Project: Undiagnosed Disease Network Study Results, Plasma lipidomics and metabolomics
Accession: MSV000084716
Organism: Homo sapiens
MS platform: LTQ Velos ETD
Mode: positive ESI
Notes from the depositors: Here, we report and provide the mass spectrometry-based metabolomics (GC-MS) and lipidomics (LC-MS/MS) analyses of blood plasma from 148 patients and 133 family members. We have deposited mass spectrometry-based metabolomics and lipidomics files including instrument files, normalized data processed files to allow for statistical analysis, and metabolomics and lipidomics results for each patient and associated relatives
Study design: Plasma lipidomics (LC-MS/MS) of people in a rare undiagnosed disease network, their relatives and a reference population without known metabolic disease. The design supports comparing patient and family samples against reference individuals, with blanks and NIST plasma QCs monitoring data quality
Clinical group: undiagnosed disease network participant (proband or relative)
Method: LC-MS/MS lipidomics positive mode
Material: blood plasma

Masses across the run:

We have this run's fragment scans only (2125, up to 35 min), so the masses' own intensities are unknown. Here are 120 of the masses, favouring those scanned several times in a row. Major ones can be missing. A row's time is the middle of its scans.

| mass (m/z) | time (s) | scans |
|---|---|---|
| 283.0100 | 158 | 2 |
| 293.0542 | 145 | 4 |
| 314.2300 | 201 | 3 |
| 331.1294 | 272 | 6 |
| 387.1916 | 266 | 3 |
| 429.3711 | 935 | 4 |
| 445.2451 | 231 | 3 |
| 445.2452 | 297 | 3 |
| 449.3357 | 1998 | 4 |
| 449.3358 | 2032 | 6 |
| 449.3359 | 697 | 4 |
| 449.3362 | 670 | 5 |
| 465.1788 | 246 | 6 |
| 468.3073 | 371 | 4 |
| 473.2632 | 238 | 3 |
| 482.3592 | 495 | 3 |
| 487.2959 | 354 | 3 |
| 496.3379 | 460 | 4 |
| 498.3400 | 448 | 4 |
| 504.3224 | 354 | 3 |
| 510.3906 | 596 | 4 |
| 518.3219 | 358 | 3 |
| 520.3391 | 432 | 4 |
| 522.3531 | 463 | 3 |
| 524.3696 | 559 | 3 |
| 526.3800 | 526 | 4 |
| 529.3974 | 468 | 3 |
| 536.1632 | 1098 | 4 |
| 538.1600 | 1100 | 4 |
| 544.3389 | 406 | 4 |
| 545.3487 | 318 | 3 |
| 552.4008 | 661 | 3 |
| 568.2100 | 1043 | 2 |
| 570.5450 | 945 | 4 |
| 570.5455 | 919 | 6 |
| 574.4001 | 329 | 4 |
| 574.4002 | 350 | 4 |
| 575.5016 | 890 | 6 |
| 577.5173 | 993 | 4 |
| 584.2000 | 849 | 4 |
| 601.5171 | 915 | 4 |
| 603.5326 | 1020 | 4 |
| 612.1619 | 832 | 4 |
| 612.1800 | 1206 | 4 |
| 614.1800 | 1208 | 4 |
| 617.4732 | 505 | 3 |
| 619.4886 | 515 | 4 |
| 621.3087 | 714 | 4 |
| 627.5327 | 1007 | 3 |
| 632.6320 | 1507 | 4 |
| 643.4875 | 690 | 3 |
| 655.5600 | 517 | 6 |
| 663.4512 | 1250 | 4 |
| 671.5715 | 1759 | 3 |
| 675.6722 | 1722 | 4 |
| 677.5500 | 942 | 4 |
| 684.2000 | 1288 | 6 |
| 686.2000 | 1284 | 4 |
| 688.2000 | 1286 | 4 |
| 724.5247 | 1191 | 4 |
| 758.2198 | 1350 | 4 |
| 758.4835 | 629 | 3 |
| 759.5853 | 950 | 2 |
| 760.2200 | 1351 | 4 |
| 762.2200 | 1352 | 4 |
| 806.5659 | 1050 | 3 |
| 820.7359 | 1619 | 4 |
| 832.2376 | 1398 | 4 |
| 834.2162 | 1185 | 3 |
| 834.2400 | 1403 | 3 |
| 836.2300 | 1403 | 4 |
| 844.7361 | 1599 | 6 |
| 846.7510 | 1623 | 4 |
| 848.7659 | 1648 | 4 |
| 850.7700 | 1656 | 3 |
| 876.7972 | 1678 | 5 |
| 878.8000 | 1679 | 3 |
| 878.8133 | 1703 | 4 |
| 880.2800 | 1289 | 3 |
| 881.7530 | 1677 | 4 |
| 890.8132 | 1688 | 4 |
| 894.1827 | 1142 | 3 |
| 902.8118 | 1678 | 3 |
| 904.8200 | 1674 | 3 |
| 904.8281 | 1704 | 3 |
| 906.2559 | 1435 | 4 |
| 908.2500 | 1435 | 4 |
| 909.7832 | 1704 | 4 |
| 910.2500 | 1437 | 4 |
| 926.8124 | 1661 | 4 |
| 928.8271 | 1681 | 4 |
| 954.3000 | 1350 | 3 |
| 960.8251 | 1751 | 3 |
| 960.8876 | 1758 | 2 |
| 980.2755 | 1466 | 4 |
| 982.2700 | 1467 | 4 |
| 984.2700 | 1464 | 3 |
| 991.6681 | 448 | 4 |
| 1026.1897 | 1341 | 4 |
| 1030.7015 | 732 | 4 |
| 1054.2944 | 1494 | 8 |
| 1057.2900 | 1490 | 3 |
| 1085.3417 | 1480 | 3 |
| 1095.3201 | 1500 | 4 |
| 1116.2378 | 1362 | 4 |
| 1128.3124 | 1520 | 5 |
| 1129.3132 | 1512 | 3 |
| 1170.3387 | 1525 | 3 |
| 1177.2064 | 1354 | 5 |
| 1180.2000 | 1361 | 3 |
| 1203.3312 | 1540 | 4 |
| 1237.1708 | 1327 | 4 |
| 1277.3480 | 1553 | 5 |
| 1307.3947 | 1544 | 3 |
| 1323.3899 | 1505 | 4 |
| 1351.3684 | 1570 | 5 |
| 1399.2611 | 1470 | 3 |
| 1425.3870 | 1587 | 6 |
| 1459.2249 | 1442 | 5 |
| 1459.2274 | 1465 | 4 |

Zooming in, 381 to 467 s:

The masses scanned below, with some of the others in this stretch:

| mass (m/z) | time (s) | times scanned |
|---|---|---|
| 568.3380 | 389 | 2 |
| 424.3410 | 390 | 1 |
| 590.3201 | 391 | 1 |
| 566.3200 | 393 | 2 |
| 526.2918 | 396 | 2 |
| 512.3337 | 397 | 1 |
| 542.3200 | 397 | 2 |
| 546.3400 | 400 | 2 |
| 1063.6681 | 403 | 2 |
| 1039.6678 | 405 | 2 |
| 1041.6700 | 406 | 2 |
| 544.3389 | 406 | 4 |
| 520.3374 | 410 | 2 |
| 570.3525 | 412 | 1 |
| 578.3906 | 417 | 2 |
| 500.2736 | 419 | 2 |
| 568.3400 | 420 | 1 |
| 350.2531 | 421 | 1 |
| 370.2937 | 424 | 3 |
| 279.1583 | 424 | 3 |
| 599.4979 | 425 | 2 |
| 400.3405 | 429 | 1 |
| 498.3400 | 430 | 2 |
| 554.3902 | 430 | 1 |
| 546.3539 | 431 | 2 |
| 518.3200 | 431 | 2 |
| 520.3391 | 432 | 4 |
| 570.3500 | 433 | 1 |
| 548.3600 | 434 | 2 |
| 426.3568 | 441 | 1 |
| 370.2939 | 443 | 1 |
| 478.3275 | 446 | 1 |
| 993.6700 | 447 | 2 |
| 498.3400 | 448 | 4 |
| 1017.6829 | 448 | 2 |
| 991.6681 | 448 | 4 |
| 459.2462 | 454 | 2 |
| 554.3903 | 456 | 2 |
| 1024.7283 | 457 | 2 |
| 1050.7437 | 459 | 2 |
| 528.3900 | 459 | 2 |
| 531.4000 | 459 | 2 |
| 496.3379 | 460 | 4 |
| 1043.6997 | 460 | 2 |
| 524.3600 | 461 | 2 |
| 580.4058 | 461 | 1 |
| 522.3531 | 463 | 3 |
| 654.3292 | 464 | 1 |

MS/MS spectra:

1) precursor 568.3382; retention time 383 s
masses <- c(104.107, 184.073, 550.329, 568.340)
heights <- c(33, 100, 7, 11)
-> Fragments are those of a lysophosphatidylcholine. Mass fits LPC 22:6, C30H50NO7P, as [M+H]+.
Peak assignments:
- 104.107 C5H14NO+
- 184.073 C5H15NO4P+
- 550.329 C30H49NO6P+ (loss of H2O)
- 568.340 precursor

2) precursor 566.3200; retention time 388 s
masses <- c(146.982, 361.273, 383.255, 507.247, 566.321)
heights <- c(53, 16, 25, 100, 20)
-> Likely the lipid LPC 20:4 (C28H50NO7P, [M+Na]+). Confidence 0.85.
Peak assignments:
- 146.982 C2H5NaO4P+
- 361.273 C23H37O3+
- 507.247 C25H41NaO7P+ (loss of C3H9N)
- 566.321 precursor

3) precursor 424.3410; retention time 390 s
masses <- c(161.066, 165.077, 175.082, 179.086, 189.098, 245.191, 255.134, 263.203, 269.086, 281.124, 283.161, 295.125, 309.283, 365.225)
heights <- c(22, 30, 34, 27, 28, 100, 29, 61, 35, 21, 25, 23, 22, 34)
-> Best ion formula, uncertain: C25H46NO4+. Some main peaks are unassigned, so the spectrum may be mixed.

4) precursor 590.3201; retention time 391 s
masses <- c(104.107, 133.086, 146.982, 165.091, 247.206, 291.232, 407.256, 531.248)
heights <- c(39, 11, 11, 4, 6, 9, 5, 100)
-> Appears at about the same time as scan 1, and the two masses fit one molecule, C30H50NO7P, as [M+H]+ there and [M+Na]+ here. Tentatively the lipid LPC 22:6 (C30H50NO7P, [M+Na]+). Confidence 0.64.
Peak assignments:
- 104.107 C5H14NO+
- 146.982 C2H5NaO4P+
- 165.091 C10H13O2+
- 247.206 C17H27O+
- 291.232 C19H31O2+
- 531.248 C27H41NaO7P+ (loss of C3H9N)

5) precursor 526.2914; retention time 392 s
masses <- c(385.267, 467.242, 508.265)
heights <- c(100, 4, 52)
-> Ion formula C27H45NO7P+; adduct and structure open. A better scan would help confirm this.

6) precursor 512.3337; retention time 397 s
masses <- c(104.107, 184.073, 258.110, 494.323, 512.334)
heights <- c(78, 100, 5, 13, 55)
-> Tentatively the lipid LPC 16:0;O (C24H50NO8P, [M+H]+). Confidence 0.99.
Peak assignments:
- 104.107 C5H14NO+
- 184.073 C5H15NO4P+
- 258.110 C8H21NO6P+
- 494.323 C24H49NO7P+ (loss of H2O)
- 512.334 precursor

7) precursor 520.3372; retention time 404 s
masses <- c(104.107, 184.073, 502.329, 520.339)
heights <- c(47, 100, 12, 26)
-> Lipid: LPC 18:2 (C26H50NO7P, [M+H]+).
Peak assignments:
- 104.107 C5H14NO+
- 184.073 C5H15NO4P+
- 502.329 C26H49NO6P+ (loss of H2O)
- 520.339 precursor

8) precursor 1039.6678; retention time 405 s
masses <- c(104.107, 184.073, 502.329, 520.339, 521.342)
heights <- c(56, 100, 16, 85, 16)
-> Elutes with scan 7, and together they fit one molecule, C26H50NO7P, as [M+H]+ there and [2M+H]+ here. So this ion is probably C52H101N2O14P2+.
Peak assignments:
- 104.107 C5H14NO+
- 184.073 C5H15NO4P+

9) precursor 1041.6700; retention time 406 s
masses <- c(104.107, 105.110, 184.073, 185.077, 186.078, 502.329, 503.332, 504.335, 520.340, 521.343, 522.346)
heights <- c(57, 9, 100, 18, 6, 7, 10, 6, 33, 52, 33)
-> Best ion formula, uncertain: C52H101N2O14P2+. The selected precursor is its M+2 isotope peak. Confidence 0.61.

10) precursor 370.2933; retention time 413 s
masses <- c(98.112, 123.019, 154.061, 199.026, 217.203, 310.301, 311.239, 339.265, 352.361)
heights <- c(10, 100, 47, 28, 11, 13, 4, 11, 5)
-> Ion formula C21H40NO4+; adduct and structure open. A better scan would help confirm this.

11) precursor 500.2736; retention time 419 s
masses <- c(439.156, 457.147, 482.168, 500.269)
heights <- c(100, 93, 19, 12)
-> Ion formula C23H44NNaO7P+; adduct and structure open. A better scan would help confirm this. Some main peaks are unassigned, so the spectrum may be mixed.

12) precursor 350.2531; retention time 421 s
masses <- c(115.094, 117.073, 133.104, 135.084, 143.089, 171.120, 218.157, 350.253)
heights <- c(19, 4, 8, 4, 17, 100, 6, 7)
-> Ranked ion formulas (unconfirmed): C18H40NOS2+ 0.12.

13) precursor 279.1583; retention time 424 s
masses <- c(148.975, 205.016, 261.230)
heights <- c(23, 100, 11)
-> Ion formula C16H23O4+; adduct and structure open. A better scan would help confirm this. Some main peaks are unassigned, so the spectrum may be mixed.

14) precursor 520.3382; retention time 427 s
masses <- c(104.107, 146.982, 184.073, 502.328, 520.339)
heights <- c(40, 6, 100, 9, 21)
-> Ion C26H51NO7P+, likely [M+H]+ of C26H50NO7P; structure open. Confidence 0.96.
Peak assignments:
- 104.107 C5H14NO+
- 184.073 C5H15NO4P+
- 502.328 C26H49NO6P+ (loss of H2O)
- 520.339 precursor

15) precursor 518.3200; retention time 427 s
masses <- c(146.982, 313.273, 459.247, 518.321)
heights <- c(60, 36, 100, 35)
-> Tentatively the lipid LPC 16:0 (C24H50NO7P, [M+Na]+). Confidence 0.64.
Peak assignments:
- 146.982 C2H5NaO4P+
- 313.273 C19H37O3+
- 459.247 C21H41NaO7P+ (loss of C3H9N)
- 518.321 precursor

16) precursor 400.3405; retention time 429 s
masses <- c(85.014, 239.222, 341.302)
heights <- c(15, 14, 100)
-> Best ion formula, uncertain: C23H46NO4+.

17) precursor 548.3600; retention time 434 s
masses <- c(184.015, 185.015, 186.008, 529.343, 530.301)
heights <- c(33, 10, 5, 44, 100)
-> Ion formula C28H53NO7P+; adduct and structure open. The selected precursor is its M+2 isotope peak.

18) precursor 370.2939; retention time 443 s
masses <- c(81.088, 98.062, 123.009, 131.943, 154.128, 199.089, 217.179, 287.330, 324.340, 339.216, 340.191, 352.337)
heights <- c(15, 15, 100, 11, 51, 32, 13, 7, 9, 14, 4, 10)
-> Best ion formula, uncertain: C21H40NO4+. Some main peaks are unassigned, so the spectrum may be mixed.

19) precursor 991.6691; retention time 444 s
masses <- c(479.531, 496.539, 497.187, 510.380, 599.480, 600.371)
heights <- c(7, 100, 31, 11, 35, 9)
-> Ion formula C48H101N2O14P2+; adduct and structure open. A better scan would help confirm this. Some main peaks are unassigned, so the spectrum may be mixed.

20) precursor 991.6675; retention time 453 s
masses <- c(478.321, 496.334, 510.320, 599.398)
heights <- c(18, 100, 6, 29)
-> Ion formula C48H101N2O14P2+; adduct and structure open. A better scan would help confirm this. Confidence 0.97.

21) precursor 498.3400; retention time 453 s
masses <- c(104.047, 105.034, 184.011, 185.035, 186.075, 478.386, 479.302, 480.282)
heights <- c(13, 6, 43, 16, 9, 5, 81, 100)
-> Best ion formula, uncertain: C27H48NO7+. A better scan would help confirm this. Some main peaks are unassigned, so the spectrum may be mixed.

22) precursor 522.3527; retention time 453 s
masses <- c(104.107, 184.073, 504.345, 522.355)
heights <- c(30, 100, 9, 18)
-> lysophosphatidylcholine; LPC 18:1; C26H52NO7P; [M+H]+.
Peak assignments:
- 104.107 C5H14NO+
- 184.073 C5H15NO4P+
- 504.345 C26H51NO6P+ (loss of H2O)
- 522.355 precursor

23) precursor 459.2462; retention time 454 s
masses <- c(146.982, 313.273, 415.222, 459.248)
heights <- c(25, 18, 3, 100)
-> Tentatively C=COP(=O)(O)OCC(O)COC(=O)CCCCCCCCCCCCCCC or a related isomer (C21H41O7P, [M+Na]+). Confidence 0.51. Likely class: Glycerophospholipids.
Peak assignments:
- 146.982 C2H5NaO4P+
- 313.273 C19H37O3+
- 415.222 C19H37NaO6P+ (loss of C2H4O)
- 459.248 precursor
Structure candidates for C21H41O7P [M+Na]+, most likely first:
- C=COP(=O)(O)OCC(O)COC(=O)CCCCCCCCCCCCCCC, p=0.25
- CCCCCCCCCCCCCCCC(=O)OCC(O)COP1(=O)OCCO1 (in silico), p=0.10
- not listed, p=0.65

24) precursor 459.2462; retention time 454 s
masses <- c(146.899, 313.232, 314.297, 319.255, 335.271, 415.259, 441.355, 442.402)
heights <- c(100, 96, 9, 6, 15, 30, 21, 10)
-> Best ion formula, uncertain: C21H41NaO7P+. A better scan would help confirm this.

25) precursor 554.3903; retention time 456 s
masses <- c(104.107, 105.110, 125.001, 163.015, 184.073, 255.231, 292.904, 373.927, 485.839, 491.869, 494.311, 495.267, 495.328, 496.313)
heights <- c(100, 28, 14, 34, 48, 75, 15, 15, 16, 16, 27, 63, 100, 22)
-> Best ion formula, uncertain: C26H57N3O7P+. A better scan would help confirm this. Confidence 0.71.
Peak assignments:
- 104.107 C5H14NO+
- 125.001 C2H6O4P+
- 163.015 C5H8O4P+
- 184.073 C5H15NO4P+
- 255.231 C16H31O2+
- 496.313 C22H47N3O7P+ (loss of C4H10)

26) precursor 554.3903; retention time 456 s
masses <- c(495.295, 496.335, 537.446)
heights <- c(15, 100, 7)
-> Best ion formula, uncertain: C26H57N3O7P+. A better scan would help confirm this. Some main peaks are unassigned, so the spectrum may be mixed.

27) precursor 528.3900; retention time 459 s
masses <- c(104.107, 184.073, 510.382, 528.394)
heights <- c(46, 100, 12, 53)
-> Precursor loses H2O to 510.382. By mass alone: 104.107 C5H14NO+. Often a marker: 104.107 (choline); isomers are possible.

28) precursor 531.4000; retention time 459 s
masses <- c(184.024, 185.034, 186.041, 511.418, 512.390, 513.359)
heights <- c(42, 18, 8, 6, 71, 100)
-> Best ion formula, uncertain: C33H55O5+. A better scan would help confirm this. Some main peaks are unassigned, so the spectrum may be mixed.

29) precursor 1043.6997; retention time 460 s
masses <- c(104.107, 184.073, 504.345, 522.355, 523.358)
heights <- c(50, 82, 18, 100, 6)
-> Elutes with scan 22, and together they fit one molecule, C26H52NO7P, as [M+H]+ there and [2M+H]+ here. That would make the ion C52H105N2O14P2+.
Peak assignments:
- 104.107 C5H14NO+
- 184.073 C5H15NO4P+

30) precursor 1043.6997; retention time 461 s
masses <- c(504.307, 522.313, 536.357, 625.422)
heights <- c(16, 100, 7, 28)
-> Appears at about the same time as scan 22, and together they fit one molecule, C26H52NO7P, as [M+H]+ there and [2M+H]+ here. That would make the ion C52H105N2O14P2+.

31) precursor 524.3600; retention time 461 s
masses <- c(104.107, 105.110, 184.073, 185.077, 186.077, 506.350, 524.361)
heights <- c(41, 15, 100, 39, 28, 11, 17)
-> Ion formula C26H53NO7P+; adduct and structure open. Confidence 0.97. Likely class: Glycerophospholipids. The selected precursor is its M+2 isotope peak.

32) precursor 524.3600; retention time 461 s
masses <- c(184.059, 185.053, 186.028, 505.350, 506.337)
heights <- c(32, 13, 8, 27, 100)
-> Ion formula C26H53NO7P+; adduct and structure open. Confidence 0.93. Likely class: Glycerophospholipids. The selected precursor is its M+2 isotope peak.

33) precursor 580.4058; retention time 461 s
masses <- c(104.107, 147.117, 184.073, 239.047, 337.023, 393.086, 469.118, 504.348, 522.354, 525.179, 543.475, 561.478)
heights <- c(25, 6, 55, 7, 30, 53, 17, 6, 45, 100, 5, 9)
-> Best ion formula, uncertain: C28H59N3O7P+. A better scan would help confirm this. Some main peaks are unassigned, so the spectrum may be mixed.

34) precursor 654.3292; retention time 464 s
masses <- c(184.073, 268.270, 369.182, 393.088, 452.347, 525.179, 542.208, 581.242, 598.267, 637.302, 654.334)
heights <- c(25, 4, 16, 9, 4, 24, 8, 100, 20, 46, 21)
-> Best ion formula, uncertain: C33H54NO8P2+. Confidence 0.58.
Peak assignments:
- 184.073 C5H15NO4P+
- 369.182 C19H30O5P+
- 525.179 C25H35O8P2+
- 542.208 C25H38NO8P2+
- 581.242 C29H43O8P2+ (loss of C4H11N)
- 598.267 C29H46NO8P2+ (loss of C4H8)
- 637.302 C33H51O8P2+ (loss of NH3)
- 654.334 precursor

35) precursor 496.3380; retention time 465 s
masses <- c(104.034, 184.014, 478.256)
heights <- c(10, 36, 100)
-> Ion formula C24H51NO7P+; adduct and structure open. A better scan would help confirm this. Some main peaks are unassigned, so the spectrum may be mixed.

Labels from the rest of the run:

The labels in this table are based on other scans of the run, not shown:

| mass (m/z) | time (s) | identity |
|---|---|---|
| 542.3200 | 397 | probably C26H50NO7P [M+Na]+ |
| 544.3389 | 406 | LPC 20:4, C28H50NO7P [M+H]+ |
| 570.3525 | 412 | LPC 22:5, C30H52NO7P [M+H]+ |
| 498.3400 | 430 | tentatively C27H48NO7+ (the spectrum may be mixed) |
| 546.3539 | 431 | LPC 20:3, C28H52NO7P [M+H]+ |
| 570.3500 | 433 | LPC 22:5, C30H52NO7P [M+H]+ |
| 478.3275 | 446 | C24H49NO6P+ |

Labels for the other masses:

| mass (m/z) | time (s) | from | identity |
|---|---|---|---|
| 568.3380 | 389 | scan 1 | LPC 22:6, C30H50NO7P [M+H]+ |
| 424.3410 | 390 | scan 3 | tentatively C25H46NO4+ (the spectrum may be mixed) |
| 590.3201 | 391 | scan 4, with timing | probably [M+Na]+ of the molecule that gives 568.3380 (LPC 22:6) |
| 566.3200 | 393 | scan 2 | likely LPC 20:4, C28H50NO7P [M+Na]+ |
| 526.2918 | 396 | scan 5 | probably C27H45NO7P+ |
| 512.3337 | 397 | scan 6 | tentatively LPC 16:0;O, C24H50NO8P [M+H]+ |
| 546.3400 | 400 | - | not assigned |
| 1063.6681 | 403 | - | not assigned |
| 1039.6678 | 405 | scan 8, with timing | probably [2M+H]+ of the molecule that gives 520.3374 (LPC 18:2) |
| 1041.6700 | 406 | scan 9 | perhaps an isotope peak of C52H101N2O14P2+ |
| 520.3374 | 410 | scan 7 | LPC 18:2, C26H50NO7P [M+H]+ |
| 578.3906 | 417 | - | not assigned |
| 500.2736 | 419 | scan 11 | probably C23H44NNaO7P+ (the spectrum may be mixed) |
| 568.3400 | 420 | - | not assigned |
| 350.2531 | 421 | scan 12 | not assigned |
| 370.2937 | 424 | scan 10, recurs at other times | probably C21H40NO4+ (perhaps background, or a peak's tail) |
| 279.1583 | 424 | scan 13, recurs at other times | probably C16H23O4+ (the spectrum may be mixed) (perhaps background, or a peak's tail) |
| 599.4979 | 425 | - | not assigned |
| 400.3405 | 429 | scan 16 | tentatively C23H46NO4+ |
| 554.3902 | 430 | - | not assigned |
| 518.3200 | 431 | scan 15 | tentatively LPC 16:0, C24H50NO7P [M+Na]+ |
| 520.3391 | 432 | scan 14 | probably C26H50NO7P [M+H]+ |
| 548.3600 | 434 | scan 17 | perhaps an isotope peak of C28H53NO7P+ |
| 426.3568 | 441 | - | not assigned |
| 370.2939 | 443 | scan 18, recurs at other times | tentatively C21H40NO4+ (the spectrum may be mixed) (perhaps background, or a peak's tail) |
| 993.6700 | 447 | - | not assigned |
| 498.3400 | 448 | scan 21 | tentatively C27H48NO7+ (the spectrum may be mixed) |
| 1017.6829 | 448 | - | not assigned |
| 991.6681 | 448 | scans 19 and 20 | probably C48H101N2O14P2+ (the spectrum may be mixed) |
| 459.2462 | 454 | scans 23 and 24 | tentatively C=COP(=O)(O)OCC(O)COC(=O)CCCCCCCCCCCCCCC or an isomer, C21H41O7P [M+Na]+ |
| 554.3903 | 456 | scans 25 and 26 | tentatively C26H57N3O7P+ |
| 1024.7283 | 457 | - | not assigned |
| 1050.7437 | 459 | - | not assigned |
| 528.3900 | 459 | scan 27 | not assigned |
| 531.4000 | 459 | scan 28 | tentatively C33H55O5+ (the spectrum may be mixed) |
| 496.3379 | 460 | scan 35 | probably C24H51NO7P+ (the spectrum may be mixed) |
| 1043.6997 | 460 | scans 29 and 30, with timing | probably [2M+H]+ of the molecule that gives 522.3531 (LPC 18:1) |
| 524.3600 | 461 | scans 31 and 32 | perhaps an isotope peak of C26H53NO7P+ |
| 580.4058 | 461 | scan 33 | tentatively C28H59N3O7P+ (the spectrum may be mixed) |
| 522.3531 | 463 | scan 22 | LPC 18:1, C26H52NO7P [M+H]+ |
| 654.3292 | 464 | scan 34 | tentatively C33H54NO8P2+ |

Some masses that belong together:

- At 389 s, 2 masses probably come from one molecule, LPC 22:6 (C30H50NO7P): 568.3380 [M+H]+ and 590.3201 [M+Na]+.
- At 410 s, 2 masses probably come from one molecule, LPC 18:2 (C26H50NO7P): 520.3374 [M+H]+ and 1039.6678 [2M+H]+.
- At 463 s, 2 masses probably come from one molecule, LPC 18:1 (C26H52NO7P): 522.3531 [M+H]+ and 1043.6997 [2M+H]+.